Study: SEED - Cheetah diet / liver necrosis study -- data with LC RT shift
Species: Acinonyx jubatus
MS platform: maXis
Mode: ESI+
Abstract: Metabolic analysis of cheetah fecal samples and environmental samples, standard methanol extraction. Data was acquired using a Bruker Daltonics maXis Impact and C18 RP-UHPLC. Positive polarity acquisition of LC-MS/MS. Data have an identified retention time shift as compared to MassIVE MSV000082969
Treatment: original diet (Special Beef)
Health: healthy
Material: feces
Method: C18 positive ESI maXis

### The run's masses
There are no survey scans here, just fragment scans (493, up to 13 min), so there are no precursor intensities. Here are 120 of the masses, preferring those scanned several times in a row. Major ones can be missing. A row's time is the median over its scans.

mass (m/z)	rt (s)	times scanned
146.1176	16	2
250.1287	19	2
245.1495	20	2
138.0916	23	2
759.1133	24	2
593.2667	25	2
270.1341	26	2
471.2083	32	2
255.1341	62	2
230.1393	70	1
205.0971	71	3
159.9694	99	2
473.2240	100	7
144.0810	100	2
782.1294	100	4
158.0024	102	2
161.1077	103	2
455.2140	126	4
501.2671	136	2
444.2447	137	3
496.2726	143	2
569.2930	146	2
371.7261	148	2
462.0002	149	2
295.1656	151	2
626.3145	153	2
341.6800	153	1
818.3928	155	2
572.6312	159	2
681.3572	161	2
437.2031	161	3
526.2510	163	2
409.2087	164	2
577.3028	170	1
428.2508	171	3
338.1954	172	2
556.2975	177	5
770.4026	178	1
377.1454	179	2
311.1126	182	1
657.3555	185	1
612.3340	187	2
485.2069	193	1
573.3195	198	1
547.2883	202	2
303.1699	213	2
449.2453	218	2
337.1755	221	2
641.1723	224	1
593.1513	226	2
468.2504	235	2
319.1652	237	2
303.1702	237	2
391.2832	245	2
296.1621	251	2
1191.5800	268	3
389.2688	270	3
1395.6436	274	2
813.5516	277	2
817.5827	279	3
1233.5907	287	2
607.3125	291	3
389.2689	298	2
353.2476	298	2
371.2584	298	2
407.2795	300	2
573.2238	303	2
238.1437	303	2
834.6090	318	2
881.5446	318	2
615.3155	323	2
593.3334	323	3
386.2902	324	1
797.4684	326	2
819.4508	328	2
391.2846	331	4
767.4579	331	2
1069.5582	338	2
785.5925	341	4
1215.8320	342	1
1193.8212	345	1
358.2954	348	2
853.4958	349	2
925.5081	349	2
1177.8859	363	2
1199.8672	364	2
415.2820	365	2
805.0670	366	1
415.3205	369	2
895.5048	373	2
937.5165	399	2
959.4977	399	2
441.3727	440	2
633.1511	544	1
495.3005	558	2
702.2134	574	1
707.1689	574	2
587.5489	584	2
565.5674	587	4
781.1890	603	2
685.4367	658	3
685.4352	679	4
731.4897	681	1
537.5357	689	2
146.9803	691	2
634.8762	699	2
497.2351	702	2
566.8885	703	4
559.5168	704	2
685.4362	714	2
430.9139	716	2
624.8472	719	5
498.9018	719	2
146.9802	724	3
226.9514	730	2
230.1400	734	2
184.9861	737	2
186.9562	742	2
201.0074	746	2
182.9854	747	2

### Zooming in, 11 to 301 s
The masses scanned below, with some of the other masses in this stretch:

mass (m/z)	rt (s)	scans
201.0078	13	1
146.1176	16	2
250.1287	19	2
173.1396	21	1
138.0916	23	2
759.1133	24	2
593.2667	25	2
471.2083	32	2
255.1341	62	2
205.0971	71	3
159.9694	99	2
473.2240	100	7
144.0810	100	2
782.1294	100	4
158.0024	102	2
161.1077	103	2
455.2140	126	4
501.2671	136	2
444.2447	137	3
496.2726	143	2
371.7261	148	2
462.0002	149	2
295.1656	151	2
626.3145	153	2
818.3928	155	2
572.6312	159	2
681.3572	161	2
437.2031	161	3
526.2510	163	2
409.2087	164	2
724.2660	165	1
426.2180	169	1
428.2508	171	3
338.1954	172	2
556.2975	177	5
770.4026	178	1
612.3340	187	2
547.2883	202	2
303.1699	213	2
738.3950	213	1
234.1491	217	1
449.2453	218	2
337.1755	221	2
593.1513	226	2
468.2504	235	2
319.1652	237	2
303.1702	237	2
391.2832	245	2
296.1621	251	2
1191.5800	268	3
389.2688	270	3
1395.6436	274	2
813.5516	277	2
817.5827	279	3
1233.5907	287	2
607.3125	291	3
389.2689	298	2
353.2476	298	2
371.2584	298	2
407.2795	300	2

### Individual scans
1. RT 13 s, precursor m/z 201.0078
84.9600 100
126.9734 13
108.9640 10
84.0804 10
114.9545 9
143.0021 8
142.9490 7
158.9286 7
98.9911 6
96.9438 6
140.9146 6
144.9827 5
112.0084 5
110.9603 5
Reads as inorganic or metal-containing ion.

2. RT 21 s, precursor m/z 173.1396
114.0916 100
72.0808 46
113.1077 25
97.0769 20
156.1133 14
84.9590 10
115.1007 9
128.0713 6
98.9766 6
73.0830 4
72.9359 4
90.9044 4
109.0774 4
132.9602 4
Likely formula C7H16N4O ([M+H]+, ion C7H17N4O+).
Peak assignments: 72.0808 C4H10N+ | 97.0769 C5H9N2+ | 113.1077 C6H13N2+ | 114.0916 C6H12NO+ | 156.1133 C7H14N3O+
Possible structures for C7H16N4O [M+H]+ (probability): 0.28 Acetylagmatine, CC(=O)NCCCCNC(=N)N | 0.72 not listed

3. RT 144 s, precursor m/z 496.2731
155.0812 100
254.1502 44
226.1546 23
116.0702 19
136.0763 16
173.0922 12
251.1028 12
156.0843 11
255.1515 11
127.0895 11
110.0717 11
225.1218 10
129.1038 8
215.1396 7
Level 4: C24H35F2N5O4 | [M+H]+.
Peak assignments: 116.0702 C5H10NO2+ | 155.0812 C7H11N2O2+ | 173.0922 C7H13N2O3+ | 215.1396 C10H19N2O3+ | 225.1218 C9H15N5O2+• | 226.1546 C11H20N3O2+ | 251.1028 C12H15N2O4+ | 254.1502 C12H20N3O3+

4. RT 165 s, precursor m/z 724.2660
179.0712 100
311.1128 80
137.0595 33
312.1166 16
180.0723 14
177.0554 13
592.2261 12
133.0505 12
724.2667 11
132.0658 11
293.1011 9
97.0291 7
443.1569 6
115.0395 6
Low-mass fragments fit 132.0658 C5H10NO3+, 115.0395 C5H7O3+.

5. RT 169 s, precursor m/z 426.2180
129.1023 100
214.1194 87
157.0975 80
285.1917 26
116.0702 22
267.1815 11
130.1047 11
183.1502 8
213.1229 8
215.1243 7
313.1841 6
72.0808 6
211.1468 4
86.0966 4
Low-mass fragments fit 157.0975 C7H13N2O2+, 129.1023 C6H13N2O+, 116.0702 C5H10NO2+, 72.0808 C4H10N+.

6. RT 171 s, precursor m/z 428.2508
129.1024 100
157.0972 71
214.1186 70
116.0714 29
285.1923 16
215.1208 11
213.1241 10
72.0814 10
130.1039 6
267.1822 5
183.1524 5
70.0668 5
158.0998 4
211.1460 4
[M+H]+ of C19H33N5O6; a weak lead is CC(C)C(NC(=O)CN)C(=O)NCC(=O)NC(C(=O)N1CCCC1C(=O)O)C(C)C or something close to it. Likely class: Polypeptides.
Peak assignments: 72.0814 C4H10N+ | 116.0714 C5H10NO2+ | 129.1024 C6H13N2O+ | 157.0972 C7H13N2O2+ | 213.1241 C10H17N2O3+ | 214.1186 C9H16N3O3+ | 267.1822 C13H23N4O2+ | 285.1923 C13H25N4O3+

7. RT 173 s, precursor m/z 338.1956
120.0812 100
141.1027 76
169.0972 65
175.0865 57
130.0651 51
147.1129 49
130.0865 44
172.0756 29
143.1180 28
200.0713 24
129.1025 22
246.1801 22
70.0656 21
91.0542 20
Low-mass fragments fit 147.1129 C6H15N2O2+, 143.1180 C7H15N2O+, 141.1027 C7H13N2O+, 130.0865 C6H12NO2+, 130.0651 C9H8N+, 129.1025 C6H13N2O+, 120.0812 C8H10N+, 91.0542 C7H7+, 70.0656 C4H8N+.

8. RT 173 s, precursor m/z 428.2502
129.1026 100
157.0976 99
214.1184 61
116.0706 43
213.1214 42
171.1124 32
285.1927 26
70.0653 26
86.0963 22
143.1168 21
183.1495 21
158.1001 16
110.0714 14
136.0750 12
[M+H]+ of C19H33N5O6; a weak lead is CC(C)C(NC(=O)CN)C(=O)NCC(=O)NC(C(=O)N1CCCC1C(=O)O)C(C)C or something close to it.
Peak assignments: 70.0653 C4H8N+ | 86.0963 C5H12N+ | 110.0714 C5H8N3+ | 116.0706 C5H10NO2+ | 129.1026 C6H13N2O+ | 136.0750 C8H10NO+ | 157.0976 C7H13N2O2+ | 171.1124 C8H15N2O2+ | 183.1495 C10H19N2O+ | 213.1214 C8H15N5O2+• | 214.1184 C9H16N3O3+ | 285.1927 C13H25N4O3+

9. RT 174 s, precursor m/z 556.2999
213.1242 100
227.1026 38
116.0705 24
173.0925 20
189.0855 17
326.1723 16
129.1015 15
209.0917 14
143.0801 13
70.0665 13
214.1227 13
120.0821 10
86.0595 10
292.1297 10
Likely formula C25H41N5O9 ([M+H]+, ion C25H42N5O9+). This scan alone may not settle the call.
Peak assignments: 86.0595 C4H8NO+ | 116.0705 C5H10NO2+ | 129.1015 C6H13N2O+ | 173.0925 C7H13N2O3+ | 209.0917 C10H13N2O3+ | 213.1242 C10H17N2O3+ | 214.1227 C14H16NO+ | 227.1026 C10H15N2O4+ | 292.1297 C14H18N3O4+
Possible structures for C25H41N5O9 [M+H]+ (probability): 0.17 CC(=O)NC(C(=O)NC(C(=O)NC(C(=O)N1CCCC1C(=O)N1CCCC1C(=O)O)C(C)C)C(C)O)C(C)O (in silico) | 0.83 not listed

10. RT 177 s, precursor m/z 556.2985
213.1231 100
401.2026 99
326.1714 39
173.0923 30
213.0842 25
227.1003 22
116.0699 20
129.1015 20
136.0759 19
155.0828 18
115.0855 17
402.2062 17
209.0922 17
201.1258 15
Likely formula C25H41N5O9 ([M+H]+, ion C25H42N5O9+). This scan alone may not settle the call.
Peak assignments: 116.0699 C5H10NO2+ | 129.1015 C6H13N2O+ | 136.0759 C8H10NO+ | 173.0923 C7H13N2O3+ | 201.1258 C12H15N3+• | 209.0922 C10H13N2O3+ | 213.1231 C10H17N2O3+ | 326.1714 C15H24N3O5+ | 401.2026 C17H29N4O7+
Possible structures for C25H41N5O9 [M+H]+ (probability): 0.17 CC(=O)NC(C(=O)NC(C(=O)NC(C(=O)N1CCCC1C(=O)N1CCCC1C(=O)O)C(C)C)C(C)O)C(C)O (in silico) | 0.83 not listed

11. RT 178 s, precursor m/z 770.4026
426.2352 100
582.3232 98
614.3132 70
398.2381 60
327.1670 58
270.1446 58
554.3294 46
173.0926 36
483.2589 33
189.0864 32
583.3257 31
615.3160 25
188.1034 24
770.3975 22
Low-mass fragments fit 173.0926 C7H13N2O3+.

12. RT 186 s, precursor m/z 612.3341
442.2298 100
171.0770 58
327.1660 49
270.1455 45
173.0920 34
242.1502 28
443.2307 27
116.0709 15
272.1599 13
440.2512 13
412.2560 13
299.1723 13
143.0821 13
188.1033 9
Tentative composition C27H46N7O9+.
Peak assignments: 116.0709 C5H10NO2+ | 143.0821 C6H11N2O2+ | 171.0770 C7H11N2O3+ | 173.0920 C7H13N2O3+ | 188.1033 C7H14N3O3+ | 242.1502 C11H20N3O3+ | 272.1599 C12H22N3O4+ | 299.1723 C13H23N4O4+ | 412.2560 C19H34N5O5+ | 440.2512 C20H34N5O6+ | 442.2298 C19H32N5O7+

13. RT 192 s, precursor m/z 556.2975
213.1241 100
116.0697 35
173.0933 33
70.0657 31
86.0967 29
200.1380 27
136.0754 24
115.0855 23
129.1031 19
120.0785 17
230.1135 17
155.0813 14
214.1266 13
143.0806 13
Likely formula C25H41N5O9 ([M+H]+, ion C25H42N5O9+). This scan alone may not settle the call.
Peak assignments: 70.0657 C4H8N+ | 86.0967 C5H12N+ | 116.0697 C5H10NO2+ | 129.1031 C6H13N2O+ | 136.0754 C8H10NO+ | 155.0813 C7H11N2O2+ | 213.1241 C10H17N2O3+ | 230.1135 C9H16N3O4+
Possible structures for C25H41N5O9 [M+H]+ (probability): 0.17 CC(=O)NC(C(=O)NC(C(=O)NC(C(=O)N1CCCC1C(=O)N1CCCC1C(=O)O)C(C)C)C(C)O)C(C)O (in silico) | 0.83 not listed

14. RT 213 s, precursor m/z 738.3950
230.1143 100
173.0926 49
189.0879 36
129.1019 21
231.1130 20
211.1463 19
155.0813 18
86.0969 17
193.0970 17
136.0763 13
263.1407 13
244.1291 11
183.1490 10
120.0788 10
Low-mass fragments fit 173.0926 C7H13N2O3+, 155.0813 C7H11N2O2+, 136.0763 C8H10NO+, 129.1019 C6H13N2O+, 86.0969 C5H12N+. Tentative formulas, best first: C38H57N3NaO10+, score 0.27.

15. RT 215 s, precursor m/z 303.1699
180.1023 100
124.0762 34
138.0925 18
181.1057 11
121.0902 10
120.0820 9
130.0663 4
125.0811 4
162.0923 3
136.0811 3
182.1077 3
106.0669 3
Tentative composition C17H23N2O3+. May be an in-source fragment.
Peak assignments: 124.0762 C7H10NO+ | 180.1023 C10H14NO2+

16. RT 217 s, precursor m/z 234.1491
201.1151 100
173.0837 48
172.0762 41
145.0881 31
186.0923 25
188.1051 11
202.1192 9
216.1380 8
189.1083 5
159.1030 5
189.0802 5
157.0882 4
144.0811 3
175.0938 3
Composition C14H20NO2+; not identified further. Likely class: Indoles and derivatives.
Peak assignments: 145.0881 C10H11N+• | 172.0762 C11H10NO+ | 173.0837 C11H11NO+• | 186.0923 C12H12NO+ | 201.1151 C13H15NO+• | 216.1380 C14H18NO+

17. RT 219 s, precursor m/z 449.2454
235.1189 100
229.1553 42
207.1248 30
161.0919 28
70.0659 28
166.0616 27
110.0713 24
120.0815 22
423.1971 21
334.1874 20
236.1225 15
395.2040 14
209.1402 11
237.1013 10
Likely magnesium adduct ion: MgC17H37N4O8+.

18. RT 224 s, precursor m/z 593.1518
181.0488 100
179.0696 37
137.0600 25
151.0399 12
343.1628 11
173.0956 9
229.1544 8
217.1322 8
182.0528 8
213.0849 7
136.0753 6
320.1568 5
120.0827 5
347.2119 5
Tentative composition C27H29O15+. This scan alone may not settle the call.
Peak assignments: 137.0600 C8H9O2+ | 151.0399 C8H7O3+ | 173.0956 C12H13O+ | 179.0696 C10H11O3+ | 181.0488 C9H9O4+

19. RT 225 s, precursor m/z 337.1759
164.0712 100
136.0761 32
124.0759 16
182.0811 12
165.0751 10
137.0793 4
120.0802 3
Tentative composition C17H25N2O5+.
Peak assignments: 124.0759 C7H10NO+ | 136.0761 C8H10NO+ | 164.0712 C9H10NO2+ | 182.0811 C9H12NO3+

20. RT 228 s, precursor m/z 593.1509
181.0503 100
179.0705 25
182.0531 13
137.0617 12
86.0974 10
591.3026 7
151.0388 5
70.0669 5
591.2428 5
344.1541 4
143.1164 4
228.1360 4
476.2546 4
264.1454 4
Tentative composition C27H29O15+. This scan alone may not settle the call.
Peak assignments: 151.0388 C8H7O3+ | 179.0705 C10H11O3+ | 181.0503 C9H9O4+

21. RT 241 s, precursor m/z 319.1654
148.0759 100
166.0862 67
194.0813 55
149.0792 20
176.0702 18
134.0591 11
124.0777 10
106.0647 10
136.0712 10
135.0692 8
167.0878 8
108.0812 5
Likely formula C17H22N2O4 ([M+H]+, ion C17H23N2O4+).
Peak assignments: 106.0647 C7H8N+ | 108.0812 C7H10N+ | 148.0759 C9H10NO+ | 166.0862 C9H12NO2+ | 176.0702 C10H10NO2+ | 194.0813 C10H12NO3+

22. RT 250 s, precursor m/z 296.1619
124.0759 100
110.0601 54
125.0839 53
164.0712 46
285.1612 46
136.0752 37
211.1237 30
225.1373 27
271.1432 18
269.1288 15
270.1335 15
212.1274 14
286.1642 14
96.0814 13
Low-mass fragments fit 124.0759 C7H10NO+, 110.0601 C6H8NO+, 96.0814 C6H10N+. Tentative formulas, best first: C12H27NO5P+, score 0.33.

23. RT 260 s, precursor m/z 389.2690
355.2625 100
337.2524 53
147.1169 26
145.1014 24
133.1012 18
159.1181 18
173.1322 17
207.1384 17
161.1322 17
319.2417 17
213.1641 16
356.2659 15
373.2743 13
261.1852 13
Composition C24H37O4+; not identified further.

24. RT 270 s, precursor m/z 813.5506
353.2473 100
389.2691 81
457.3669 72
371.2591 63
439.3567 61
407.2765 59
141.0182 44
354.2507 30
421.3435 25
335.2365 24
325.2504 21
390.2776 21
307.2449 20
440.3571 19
Tentative composition C48H77O10+. Likely class: Steroids and steroid derivatives.
Peak assignments: 141.0182 C6H5O4+ | 335.2365 C24H31O+ | 353.2473 C24H33O2+ | 371.2591 C24H35O3+ | 389.2691 C24H37O4+ | 390.2776 C24H38O4+• | 439.3567 C30H47O2+ | 457.3669 C30H49O3+

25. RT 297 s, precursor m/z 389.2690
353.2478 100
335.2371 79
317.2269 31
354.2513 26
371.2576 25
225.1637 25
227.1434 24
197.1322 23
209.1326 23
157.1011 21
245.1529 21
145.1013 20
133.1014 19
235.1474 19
[M+H-H2O]+ of C24H38O5, probably 7-Ketodeoxycholic acid, CC(CCC(=O)O)C1CCC2C3C(=O)CC4CC(O)CCC4(C)C3CC(O)C12C. Likely class: Steroids and steroid derivatives.
Peak assignments: 133.1014 C10H13+ | 145.1013 C11H13+ | 157.1011 C12H13+ | 197.1322 C15H17+ | 209.1326 C16H17+ | 225.1637 C17H21+ | 227.1434 C16H19O+ | 245.1529 C16H21O2+ | 317.2269 C24H29+ | 335.2371 C24H31O+ | 353.2478 C24H33O2+ | 371.2576 C24H35O3+
Possible structures (probability): 0.74 7-Ketodeoxycholic acid, CC(CCC(=O)O)C1CCC2C3C(=O)CC4CC(O)CCC4(C)C3CC(O)C12C as [M+H-H2O]+ | 0.04 9(11),(5beta)-Cholenic acid-3alpha-ol-12-one, CC(CCC(=O)O)C1CCC2C3CCC4CC(O)CCC4(C)C3=CC(=O)C12C as [M+H]+ | 0.22 not listed

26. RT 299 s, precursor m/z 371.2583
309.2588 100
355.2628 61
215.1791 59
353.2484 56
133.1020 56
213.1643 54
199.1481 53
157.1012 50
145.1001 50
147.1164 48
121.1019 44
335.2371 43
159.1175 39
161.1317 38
Appears at about the same time as scan 25, and the two masses fit one molecule, C24H38O5, as [M+H-H2O]+ there and [M+H-2H2O]+ here. So this ion is probably C24H35O3+.
Peak assignments: 121.1019 C9H13+ | 133.1020 C10H13+ | 147.1164 C11H15+ | 157.1012 C12H13+ | 159.1175 C12H15+ | 161.1317 C12H17+ | 199.1481 C15H19+ | 213.1643 C16H21+ | 215.1791 C16H23+ | 309.2588 C23H33+ | 335.2371 C24H31O+ | 353.2484 C24H33O2+

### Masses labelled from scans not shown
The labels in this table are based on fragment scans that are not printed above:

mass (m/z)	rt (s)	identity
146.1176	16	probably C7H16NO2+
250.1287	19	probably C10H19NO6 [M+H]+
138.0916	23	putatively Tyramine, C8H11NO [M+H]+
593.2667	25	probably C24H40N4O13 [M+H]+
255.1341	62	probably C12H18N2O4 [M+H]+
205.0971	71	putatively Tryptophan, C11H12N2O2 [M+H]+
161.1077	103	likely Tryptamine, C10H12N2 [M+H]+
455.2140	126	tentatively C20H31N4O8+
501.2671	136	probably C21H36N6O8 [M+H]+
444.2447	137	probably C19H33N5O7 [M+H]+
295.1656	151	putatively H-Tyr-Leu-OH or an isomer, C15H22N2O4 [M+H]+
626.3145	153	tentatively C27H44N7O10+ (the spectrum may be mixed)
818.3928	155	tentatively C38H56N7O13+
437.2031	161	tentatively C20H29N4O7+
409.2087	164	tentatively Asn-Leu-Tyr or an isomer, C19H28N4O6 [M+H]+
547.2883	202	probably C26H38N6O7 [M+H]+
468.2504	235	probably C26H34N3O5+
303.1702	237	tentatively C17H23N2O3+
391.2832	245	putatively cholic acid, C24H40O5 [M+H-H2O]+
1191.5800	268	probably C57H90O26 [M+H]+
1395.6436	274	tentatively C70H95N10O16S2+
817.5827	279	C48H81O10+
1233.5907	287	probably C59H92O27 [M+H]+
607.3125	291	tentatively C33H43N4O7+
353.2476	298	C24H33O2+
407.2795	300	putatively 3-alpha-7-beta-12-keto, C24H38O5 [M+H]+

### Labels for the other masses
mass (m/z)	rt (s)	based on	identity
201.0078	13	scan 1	probably an inorganic or metal-containing ion
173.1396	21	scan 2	probably C7H16N4O [M+H]+
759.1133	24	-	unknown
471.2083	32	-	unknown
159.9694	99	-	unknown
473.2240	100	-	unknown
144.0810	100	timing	probably [M+H-NH3]+ of the molecule that gives 161.1077 (likely Tryptamine)
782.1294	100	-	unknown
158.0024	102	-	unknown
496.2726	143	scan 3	probably C24H35F2N5O4 [M+H]+
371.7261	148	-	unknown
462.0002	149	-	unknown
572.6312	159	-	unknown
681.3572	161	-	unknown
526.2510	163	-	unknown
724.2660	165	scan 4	unknown
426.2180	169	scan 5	unknown
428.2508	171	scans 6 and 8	tentatively CC(C)C(NC(=O)CN)C(=O)NCC(=O)NC(C(=O)N1CCCC1C(=O)O)C(C)C or an isomer, C19H33N5O6 [M+H]+
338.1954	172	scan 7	unknown
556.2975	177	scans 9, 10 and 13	probably C25H41N5O9 [M+H]+
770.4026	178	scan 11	unknown
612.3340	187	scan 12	tentatively C27H46N7O9+
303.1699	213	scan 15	tentatively C17H23N2O3+
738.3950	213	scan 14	unknown
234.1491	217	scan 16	C14H20NO2+
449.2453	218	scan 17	probably a magnesium adduct ion
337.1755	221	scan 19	tentatively C17H25N2O5+
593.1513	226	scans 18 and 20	tentatively C27H29O15+
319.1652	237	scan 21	probably C17H22N2O4 [M+H]+
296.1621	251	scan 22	unknown
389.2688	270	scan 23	probably C24H37O4+
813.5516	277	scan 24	tentatively C48H77O10+
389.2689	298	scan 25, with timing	likely 7-Ketodeoxycholic acid, C24H38O5 [M+H-H2O]+, though it may just be [M+H-H2O]+ of the molecule that gives 407.2795 (putatively 3-alpha-7-beta-12-keto)
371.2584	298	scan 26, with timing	probably [M+H-2H2O]+ of the molecule that gives 407.2795 (putatively 3-alpha-7-beta-12-keto)

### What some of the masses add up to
- At 103 s, 2 masses probably come from one molecule, likely Tryptamine (C10H12N2): 161.1077 [M+H]+ and 144.0810 [M+H-NH3]+.
- At 300 s, 2 masses probably come from one molecule, putatively 3-alpha-7-beta-12-keto (C24H38O5): 407.2795 [M+H]+ and 371.2584 [M+H-2H2O]+.